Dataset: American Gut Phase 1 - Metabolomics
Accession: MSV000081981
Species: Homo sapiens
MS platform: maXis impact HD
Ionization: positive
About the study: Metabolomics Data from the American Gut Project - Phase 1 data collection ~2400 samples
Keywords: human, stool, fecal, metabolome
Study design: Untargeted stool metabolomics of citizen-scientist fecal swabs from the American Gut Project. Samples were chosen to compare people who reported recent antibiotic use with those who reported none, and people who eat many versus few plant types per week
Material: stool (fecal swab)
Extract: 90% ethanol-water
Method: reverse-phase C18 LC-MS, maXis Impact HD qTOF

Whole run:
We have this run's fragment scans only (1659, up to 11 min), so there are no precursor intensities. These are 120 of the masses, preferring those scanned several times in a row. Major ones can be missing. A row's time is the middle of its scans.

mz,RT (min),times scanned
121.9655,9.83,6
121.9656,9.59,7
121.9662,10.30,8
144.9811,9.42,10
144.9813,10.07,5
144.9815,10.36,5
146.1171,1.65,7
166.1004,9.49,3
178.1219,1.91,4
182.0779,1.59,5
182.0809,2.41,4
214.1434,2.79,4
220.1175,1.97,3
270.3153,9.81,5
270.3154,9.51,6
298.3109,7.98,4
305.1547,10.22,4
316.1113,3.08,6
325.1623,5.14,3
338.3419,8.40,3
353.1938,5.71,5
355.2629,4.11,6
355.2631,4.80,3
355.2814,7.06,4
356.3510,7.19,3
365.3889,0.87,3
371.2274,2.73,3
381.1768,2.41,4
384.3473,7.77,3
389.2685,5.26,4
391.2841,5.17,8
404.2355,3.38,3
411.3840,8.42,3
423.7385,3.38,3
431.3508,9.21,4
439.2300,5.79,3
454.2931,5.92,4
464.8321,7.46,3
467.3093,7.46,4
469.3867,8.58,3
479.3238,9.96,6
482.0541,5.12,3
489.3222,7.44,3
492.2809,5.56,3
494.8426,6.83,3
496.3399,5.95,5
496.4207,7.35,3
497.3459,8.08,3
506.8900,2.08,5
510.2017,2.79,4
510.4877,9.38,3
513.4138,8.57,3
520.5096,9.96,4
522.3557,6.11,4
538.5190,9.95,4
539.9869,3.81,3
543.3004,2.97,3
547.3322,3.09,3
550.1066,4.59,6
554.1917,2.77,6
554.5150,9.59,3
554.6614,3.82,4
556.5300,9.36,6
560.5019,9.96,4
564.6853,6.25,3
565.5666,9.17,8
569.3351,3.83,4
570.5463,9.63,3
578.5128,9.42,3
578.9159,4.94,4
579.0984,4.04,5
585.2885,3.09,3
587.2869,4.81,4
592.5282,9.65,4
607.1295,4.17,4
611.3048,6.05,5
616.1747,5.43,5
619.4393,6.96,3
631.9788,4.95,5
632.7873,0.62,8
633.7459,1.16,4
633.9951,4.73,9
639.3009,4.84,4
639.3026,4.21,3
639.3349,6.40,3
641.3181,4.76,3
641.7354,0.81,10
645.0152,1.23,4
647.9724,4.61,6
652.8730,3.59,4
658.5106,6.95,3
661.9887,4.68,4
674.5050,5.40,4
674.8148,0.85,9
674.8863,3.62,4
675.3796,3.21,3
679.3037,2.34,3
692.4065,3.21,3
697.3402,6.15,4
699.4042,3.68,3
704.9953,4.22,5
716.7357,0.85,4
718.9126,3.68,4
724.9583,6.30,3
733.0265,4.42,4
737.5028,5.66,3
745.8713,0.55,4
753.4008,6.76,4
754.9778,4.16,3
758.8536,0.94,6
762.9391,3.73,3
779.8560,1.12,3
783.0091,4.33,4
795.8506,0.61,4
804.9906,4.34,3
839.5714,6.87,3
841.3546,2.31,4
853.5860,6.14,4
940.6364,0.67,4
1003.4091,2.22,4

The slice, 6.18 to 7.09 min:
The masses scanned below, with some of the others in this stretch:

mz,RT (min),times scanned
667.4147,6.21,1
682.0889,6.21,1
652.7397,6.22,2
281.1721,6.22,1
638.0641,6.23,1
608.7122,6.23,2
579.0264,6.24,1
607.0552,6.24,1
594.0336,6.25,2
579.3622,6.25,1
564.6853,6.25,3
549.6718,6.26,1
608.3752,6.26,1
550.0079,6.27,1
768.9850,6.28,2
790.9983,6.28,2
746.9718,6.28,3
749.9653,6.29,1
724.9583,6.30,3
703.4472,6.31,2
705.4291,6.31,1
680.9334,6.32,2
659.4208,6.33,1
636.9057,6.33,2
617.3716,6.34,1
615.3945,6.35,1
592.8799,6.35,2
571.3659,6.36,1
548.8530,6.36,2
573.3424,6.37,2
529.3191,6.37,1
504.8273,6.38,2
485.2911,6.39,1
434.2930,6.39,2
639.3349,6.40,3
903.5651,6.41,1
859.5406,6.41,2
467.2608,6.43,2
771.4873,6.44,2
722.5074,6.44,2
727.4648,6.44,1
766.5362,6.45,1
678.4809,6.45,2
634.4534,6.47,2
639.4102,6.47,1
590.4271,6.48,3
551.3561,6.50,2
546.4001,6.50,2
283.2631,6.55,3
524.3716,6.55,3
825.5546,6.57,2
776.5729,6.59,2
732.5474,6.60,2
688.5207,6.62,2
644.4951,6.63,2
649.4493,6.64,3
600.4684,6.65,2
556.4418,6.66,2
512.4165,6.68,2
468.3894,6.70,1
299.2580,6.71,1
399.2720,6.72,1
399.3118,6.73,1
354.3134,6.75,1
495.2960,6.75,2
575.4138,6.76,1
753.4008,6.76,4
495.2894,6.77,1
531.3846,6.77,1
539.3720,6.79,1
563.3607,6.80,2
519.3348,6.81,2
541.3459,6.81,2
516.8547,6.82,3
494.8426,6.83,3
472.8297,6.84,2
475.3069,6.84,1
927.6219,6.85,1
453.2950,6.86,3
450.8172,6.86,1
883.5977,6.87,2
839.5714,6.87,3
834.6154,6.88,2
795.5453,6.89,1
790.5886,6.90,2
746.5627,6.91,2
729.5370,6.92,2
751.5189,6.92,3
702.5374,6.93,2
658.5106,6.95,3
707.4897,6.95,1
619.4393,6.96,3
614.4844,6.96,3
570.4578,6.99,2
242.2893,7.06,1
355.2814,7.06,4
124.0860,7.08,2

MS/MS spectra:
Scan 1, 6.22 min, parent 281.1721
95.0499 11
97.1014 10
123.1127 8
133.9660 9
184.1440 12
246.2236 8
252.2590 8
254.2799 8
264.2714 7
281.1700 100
Ion formula C14H26NaO4+; adduct and structure open. Another ion of the same compound would help confirm this.

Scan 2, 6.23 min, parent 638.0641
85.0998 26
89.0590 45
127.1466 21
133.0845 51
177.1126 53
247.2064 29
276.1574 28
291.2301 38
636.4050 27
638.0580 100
Low-mass fragments fit 89.0590 C4H9O2+.

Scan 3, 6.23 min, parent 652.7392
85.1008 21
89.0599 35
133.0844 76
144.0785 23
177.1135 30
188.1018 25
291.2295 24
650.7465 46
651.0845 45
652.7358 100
Low-mass fragments fit 89.0599 C4H9O2+, 85.1008 C6H13+.

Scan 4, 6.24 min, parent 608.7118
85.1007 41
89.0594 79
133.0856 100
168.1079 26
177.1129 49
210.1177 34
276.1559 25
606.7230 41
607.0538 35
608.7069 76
Low-mass fragments fit 89.0594 C4H9O2+, 85.1007 C6H13+.

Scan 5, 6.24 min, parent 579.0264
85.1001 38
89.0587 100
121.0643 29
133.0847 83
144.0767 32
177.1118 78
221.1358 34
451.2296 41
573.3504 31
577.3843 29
Low-mass fragments fit 89.0587 C4H9O2+, 85.1001 C6H13+.

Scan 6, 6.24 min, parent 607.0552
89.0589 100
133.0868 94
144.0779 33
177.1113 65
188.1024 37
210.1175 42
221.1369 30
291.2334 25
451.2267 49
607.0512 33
Low-mass fragments fit 89.0589 C4H9O2+.

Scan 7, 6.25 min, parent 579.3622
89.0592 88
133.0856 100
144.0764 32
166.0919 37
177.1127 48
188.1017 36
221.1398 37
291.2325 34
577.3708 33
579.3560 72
Low-mass fragments fit 89.0592 C4H9O2+.

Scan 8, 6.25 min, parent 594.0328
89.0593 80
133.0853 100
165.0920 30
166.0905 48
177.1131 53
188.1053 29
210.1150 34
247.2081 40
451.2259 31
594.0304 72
Low-mass fragments fit 89.0593 C4H9O2+.

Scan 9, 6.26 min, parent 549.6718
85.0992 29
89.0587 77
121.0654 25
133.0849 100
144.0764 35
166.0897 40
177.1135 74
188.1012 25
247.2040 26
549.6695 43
Low-mass fragments fit 121.0654 C8H9O+, 89.0587 C4H9O2+.

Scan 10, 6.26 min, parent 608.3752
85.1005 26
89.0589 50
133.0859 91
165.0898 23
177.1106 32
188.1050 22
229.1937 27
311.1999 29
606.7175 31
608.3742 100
Low-mass fragments fit 133.0859 C6H13O3+, 89.0589 C4H9O2+, 85.1005 C6H13+.

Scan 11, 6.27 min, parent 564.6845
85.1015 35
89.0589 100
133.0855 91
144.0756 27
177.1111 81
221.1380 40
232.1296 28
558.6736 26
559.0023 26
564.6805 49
Low-mass fragments fit 144.0756 C5H10N3O2+, 89.0589 C4H9O2+, 85.1015 C6H13+.

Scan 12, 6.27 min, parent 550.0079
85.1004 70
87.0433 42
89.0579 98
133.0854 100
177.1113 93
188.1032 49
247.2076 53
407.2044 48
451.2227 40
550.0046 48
Low-mass fragments fit 87.0433 C4H7O2+, 85.1004 C6H13+.

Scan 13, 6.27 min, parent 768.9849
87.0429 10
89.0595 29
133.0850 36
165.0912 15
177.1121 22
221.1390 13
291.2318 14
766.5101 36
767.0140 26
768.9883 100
Low-mass fragments fit 89.0595 C4H9O2+, 87.0429 C4H7O2+.

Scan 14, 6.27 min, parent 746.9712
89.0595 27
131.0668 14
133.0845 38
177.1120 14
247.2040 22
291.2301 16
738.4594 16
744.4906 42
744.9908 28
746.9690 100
Low-mass fragments fit 89.0595 C4H9O2+.

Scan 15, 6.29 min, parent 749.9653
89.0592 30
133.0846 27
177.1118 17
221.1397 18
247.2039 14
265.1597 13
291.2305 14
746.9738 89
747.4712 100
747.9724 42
Low-mass fragments fit 89.0592 C4H9O2+.

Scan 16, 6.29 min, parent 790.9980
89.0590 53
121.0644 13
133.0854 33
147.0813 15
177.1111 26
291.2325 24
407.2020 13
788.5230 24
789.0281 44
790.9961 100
Low-mass fragments fit 89.0590 C4H9O2+.

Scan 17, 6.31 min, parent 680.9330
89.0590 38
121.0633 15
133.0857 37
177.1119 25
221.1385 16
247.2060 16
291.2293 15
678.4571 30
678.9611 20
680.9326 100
Low-mass fragments fit 89.0590 C4H9O2+.

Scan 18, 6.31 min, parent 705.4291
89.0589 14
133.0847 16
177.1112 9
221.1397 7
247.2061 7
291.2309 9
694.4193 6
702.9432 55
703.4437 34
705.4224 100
Low-mass fragments fit 89.0589 C4H9O2+.

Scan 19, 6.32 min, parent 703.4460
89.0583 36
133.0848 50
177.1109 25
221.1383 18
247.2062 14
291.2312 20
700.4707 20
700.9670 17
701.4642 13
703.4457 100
Tentative composition C33H67O15+.
Fragment ions:
  703.4457 = C33H67O15+ (precursor)
  291.2312 = C19H31O2+
  247.2062 = C17H27O+
  221.1383 = C10H21O5+
  133.0848 = C6H13O3+

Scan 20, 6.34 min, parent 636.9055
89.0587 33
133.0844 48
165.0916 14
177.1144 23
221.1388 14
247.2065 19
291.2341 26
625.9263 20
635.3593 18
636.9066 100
Low-mass fragments fit 165.0916 C10H13O2+, 89.0587 C4H9O2+.

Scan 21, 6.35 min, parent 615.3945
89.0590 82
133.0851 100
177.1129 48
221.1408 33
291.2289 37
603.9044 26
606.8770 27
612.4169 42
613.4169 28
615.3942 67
Tentative composition C29H59O13+. This scan alone may not settle the call.

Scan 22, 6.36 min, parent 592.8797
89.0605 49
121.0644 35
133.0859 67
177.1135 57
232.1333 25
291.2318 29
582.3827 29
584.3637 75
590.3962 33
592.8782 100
Low-mass fragments fit 133.0859 C6H13O3+, 89.0605 C4H9O2+.

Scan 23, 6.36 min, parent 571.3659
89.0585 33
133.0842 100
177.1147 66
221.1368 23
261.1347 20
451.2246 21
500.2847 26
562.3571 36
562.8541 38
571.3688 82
Ion formula C27H55O12+; adduct and structure open. This scan alone may not settle the call. Some main peaks are unassigned, so the spectrum may be mixed.

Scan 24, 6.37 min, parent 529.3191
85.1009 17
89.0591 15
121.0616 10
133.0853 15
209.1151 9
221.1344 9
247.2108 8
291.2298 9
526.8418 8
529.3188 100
Low-mass fragments fit 89.0591 C4H9O2+, 85.1009 C6H13+.

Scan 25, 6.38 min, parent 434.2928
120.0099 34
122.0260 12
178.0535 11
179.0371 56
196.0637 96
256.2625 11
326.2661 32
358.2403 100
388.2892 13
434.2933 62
Likely formula C22H43NO5S ([M+H]+, ion C22H44NO5S+). Class: Carboxylic acids and derivatives.
Fragment ions:
  434.2933 = C22H44NO5S+ (precursor)
  388.2892 = C21H42NO3S+
  358.2403 = C19H36NO3S+
  256.2625 = C16H34NO+
  196.0637 = C6H14NO4S+
  179.0371 = C6H11O4S+
  178.0535 = C6H12NO3S+
  122.0260 = C3H8NO2S+
Chance of each structure for C22H43NO5S [M+H]+:
  CCCCCCCCCCCCCCCC(=O)NC(CSCC(O)CO)C(=O)O (50%)
  CCCCCCCCCCCCCCCC(=O)NC(CSC(CO)CO)C(=O)O (9%)
  none of these (41%)

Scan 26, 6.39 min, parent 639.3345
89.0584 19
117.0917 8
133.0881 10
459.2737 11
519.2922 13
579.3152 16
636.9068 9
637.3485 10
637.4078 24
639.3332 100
Tentative composition C31H52NaO12+. This scan alone may not settle the call.

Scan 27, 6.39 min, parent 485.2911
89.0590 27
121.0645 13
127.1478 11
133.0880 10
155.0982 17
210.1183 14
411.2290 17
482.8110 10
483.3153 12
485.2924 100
Low-mass fragments fit 127.1478 C9H19+, 89.0590 C4H9O2+.

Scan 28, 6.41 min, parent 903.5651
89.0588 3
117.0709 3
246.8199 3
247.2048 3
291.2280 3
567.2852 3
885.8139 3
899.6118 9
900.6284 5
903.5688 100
Tentative composition C45H84NaO16+. Another ion of the same compound would help confirm this.

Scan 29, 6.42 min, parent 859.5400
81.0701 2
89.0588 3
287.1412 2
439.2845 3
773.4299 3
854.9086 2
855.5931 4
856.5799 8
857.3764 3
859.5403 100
Tentative composition C43H80NaO15+. This scan alone may not settle the call.

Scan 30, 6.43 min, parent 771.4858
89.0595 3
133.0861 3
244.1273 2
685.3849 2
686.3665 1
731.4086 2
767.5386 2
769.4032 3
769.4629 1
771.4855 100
Tentative composition C39H72NaO13+. This scan alone may not settle the call.

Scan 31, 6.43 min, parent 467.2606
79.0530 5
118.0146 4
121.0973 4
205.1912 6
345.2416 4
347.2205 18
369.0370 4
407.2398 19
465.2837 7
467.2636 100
Tentative composition C23H40NaO8+.
Fragment ions:
  467.2636 = C23H40NaO8+ (precursor)
  407.2398 = C21H36NaO6+
  345.2416 = C22H33O3+

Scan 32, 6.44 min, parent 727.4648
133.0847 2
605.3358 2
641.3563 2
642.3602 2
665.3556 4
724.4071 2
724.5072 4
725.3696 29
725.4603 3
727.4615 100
Tentative composition C37H68NaO12+. Another ion of the same compound would help confirm this.

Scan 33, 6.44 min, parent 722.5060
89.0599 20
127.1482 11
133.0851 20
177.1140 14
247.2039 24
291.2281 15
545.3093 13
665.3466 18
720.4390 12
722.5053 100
Tentative composition C37H72NO12+.

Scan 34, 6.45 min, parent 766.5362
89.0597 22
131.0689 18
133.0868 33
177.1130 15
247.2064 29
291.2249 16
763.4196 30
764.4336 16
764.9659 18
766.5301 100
Tentative composition C39H76NO13+. This scan alone may not settle the call.

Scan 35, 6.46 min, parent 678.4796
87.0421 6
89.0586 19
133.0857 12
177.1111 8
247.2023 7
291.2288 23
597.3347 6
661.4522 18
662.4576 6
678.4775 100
Likely formula C35H64O11 ([M+NH4]+, ion C35H68NO11+).

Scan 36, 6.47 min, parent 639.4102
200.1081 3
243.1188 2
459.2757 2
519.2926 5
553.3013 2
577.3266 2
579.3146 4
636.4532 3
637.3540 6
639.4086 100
Tentative composition C35H59O10+. This scan alone may not settle the call.

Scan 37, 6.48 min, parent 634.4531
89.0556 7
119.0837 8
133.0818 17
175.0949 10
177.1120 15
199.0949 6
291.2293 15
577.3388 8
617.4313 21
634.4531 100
Tentative composition C33H64NO10+.

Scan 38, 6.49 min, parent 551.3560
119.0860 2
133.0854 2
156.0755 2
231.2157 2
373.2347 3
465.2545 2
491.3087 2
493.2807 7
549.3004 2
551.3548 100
Tentative composition C31H51O8+. This scan alone may not settle the call.

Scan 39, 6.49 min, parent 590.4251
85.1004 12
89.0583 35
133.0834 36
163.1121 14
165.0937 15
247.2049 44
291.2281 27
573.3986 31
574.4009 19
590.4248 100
Likely CCCCCCCCCc1ccc(OCCOCCOCCOCCOCCOCCOCCOCCO)cc1 (C31H56O9, [M+NH4]+).

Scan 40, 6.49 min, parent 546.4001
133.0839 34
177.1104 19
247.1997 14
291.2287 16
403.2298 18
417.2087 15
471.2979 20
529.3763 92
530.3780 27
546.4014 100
Likely formula C29H52O8 ([M+NH4]+, ion C29H56NO8+).

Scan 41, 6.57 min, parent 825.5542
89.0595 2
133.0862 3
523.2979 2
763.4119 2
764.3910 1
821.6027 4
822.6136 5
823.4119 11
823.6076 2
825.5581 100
Tentative composition C40H82NaO15+. Another ion of the same compound would help confirm this.

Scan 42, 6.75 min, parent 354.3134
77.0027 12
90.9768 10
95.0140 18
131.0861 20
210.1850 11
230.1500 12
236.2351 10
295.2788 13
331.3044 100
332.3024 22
Tentative composition C23H41NNa+. Another ion of the same compound would help confirm this. Some main peaks are unassigned, so the spectrum may be mixed.

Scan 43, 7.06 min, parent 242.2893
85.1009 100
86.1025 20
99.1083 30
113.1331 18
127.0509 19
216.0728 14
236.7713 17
No confident match or formula.

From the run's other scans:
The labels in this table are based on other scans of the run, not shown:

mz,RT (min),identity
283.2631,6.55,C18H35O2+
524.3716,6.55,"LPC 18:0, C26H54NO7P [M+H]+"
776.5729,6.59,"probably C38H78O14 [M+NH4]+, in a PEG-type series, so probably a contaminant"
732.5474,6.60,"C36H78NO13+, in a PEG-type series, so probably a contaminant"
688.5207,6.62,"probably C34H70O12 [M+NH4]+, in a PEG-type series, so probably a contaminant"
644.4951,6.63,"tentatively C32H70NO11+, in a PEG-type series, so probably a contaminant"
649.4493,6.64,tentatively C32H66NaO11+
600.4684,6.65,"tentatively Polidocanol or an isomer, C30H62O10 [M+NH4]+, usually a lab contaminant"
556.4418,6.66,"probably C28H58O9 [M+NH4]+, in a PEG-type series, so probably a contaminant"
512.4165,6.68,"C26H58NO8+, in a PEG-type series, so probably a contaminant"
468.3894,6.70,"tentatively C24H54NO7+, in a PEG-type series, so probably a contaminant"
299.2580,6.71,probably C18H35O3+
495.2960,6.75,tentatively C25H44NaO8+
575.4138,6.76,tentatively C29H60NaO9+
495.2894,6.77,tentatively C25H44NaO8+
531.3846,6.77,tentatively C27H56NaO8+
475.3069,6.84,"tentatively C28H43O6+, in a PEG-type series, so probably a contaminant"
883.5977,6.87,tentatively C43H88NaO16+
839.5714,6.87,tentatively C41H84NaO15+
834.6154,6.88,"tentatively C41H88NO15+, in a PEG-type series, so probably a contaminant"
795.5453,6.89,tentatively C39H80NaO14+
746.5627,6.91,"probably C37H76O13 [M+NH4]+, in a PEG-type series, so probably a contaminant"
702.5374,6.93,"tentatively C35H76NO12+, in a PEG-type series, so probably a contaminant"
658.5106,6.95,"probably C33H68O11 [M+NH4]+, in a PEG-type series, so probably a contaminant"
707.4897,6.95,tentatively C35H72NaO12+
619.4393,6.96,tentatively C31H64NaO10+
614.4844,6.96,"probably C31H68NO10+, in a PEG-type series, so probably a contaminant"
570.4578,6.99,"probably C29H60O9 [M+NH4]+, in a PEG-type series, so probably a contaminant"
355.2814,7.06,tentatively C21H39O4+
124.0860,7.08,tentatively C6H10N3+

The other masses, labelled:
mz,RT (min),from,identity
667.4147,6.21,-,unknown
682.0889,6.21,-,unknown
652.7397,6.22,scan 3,unknown
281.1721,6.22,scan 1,probably C14H26NaO4+
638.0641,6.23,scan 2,unknown
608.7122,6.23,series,"likely an ethoxylated polymer, in a series 44.026 Da apart in neutral mass"
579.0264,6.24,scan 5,unknown
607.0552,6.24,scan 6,unknown
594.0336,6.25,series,"likely an ethoxylated polymer, in a series 44.026 Da apart in neutral mass"
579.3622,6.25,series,"likely an ethoxylated polymer, in a series 44.026 Da apart in neutral mass"
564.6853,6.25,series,"likely an ethoxylated polymer, in a series 44.026 Da apart in neutral mass"
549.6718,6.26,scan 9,unknown
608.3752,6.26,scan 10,unknown
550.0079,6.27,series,"likely an ethoxylated polymer, in a series 44.026 Da apart in neutral mass"
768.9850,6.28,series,"likely an ethoxylated polymer, in a series 44.026 Da apart in neutral mass"
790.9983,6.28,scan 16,unknown
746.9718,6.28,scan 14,unknown
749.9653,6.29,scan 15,unknown
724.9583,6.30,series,"likely an ethoxylated polymer, in a series 44.026 Da apart in neutral mass"
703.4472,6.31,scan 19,tentatively C33H67O15+
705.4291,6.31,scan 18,unknown
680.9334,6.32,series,"likely an ethoxylated polymer, in a series 44.026 Da apart in neutral mass"
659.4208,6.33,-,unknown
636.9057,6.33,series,"likely an ethoxylated polymer, in a series 44.026 Da apart in neutral mass"
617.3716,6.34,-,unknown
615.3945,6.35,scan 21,tentatively C29H59O13+
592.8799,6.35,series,"likely an ethoxylated polymer, in a series 44.026 Da apart in neutral mass"
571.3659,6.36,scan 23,probably C27H55O12+ (the spectrum may be mixed)
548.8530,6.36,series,"likely an ethoxylated polymer, in a series 44.026 Da apart in neutral mass"
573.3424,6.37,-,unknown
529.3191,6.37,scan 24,unknown
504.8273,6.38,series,"likely an ethoxylated polymer, in a series 44.026 Da apart in neutral mass"
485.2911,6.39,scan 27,unknown
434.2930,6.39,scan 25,probably C22H43NO5S [M+H]+
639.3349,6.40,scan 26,tentatively C31H52NaO12+
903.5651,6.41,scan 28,"tentatively C45H84NaO16+, in a PEG-type series, so probably a contaminant"
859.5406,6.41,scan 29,"tentatively C43H80NaO15+, in a PEG-type series, so probably a contaminant"
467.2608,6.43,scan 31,tentatively C23H40NaO8+
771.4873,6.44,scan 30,"tentatively C39H72NaO13+, in a PEG-type series, so probably a contaminant"
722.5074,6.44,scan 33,"tentatively C37H72NO12+, in a PEG-type series, so probably a contaminant"
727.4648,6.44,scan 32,"tentatively C37H68NaO12+, in a PEG-type series, so probably a contaminant"
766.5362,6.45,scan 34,"tentatively C39H76NO13+, in a PEG-type series, so probably a contaminant"
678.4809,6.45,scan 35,"probably C35H64O11 [M+NH4]+, in a PEG-type series, so probably a contaminant"
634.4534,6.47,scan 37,"tentatively C33H64NO10+, in a PEG-type series, so probably a contaminant"
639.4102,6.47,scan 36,tentatively C35H59O10+
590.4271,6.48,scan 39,"likely CCCCCCCCCc1ccc(OCCOCCOCCOCCOCCOCCOCCOCCO)cc1, C31H56O9 [M+NH4]+, usually a lab contaminant"
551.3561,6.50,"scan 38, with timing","tentatively C31H51O8+, though it may just be [M+Na]+ of the molecule that gives 546.4001 (C29H52O8)"
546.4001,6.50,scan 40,"probably C29H52O8 [M+NH4]+, in a PEG-type series, so probably a contaminant"
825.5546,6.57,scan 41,tentatively C40H82NaO15+
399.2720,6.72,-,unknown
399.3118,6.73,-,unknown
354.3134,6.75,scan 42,tentatively C23H41NNa+ (the spectrum may be mixed)
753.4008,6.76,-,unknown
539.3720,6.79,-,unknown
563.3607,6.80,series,"likely an ethoxylated polymer, in a series 44.026 Da apart in neutral mass"
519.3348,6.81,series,"likely an ethoxylated polymer, in a series 44.026 Da apart in neutral mass"
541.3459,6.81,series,"likely an ethoxylated polymer, in a series 44.026 Da apart in neutral mass"
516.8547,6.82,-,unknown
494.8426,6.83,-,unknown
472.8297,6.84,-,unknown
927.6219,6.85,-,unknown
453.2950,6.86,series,"likely an ethoxylated polymer, in a series 44.026 Da apart in neutral mass"
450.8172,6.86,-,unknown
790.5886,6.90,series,"likely an ethoxylated polymer, in a series 44.026 Da apart in neutral mass"
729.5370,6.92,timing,"probably [M+H]+ of the molecule that gives 746.5627 (C37H76O13), in a PEG-type series, so probably a contaminant"
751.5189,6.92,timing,"probably [M+Na]+ of the molecule that gives 746.5627 (C37H76O13), in a PEG-type series, so probably a contaminant"
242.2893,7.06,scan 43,unknown

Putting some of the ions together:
- At 6.91 min, 3 masses probably come from one molecule, C37H76O13, in a PEG-type series, so probably a contaminant: 746.5627 [M+NH4]+, 729.5370 [M+H]+ and 751.5189 [M+Na]+.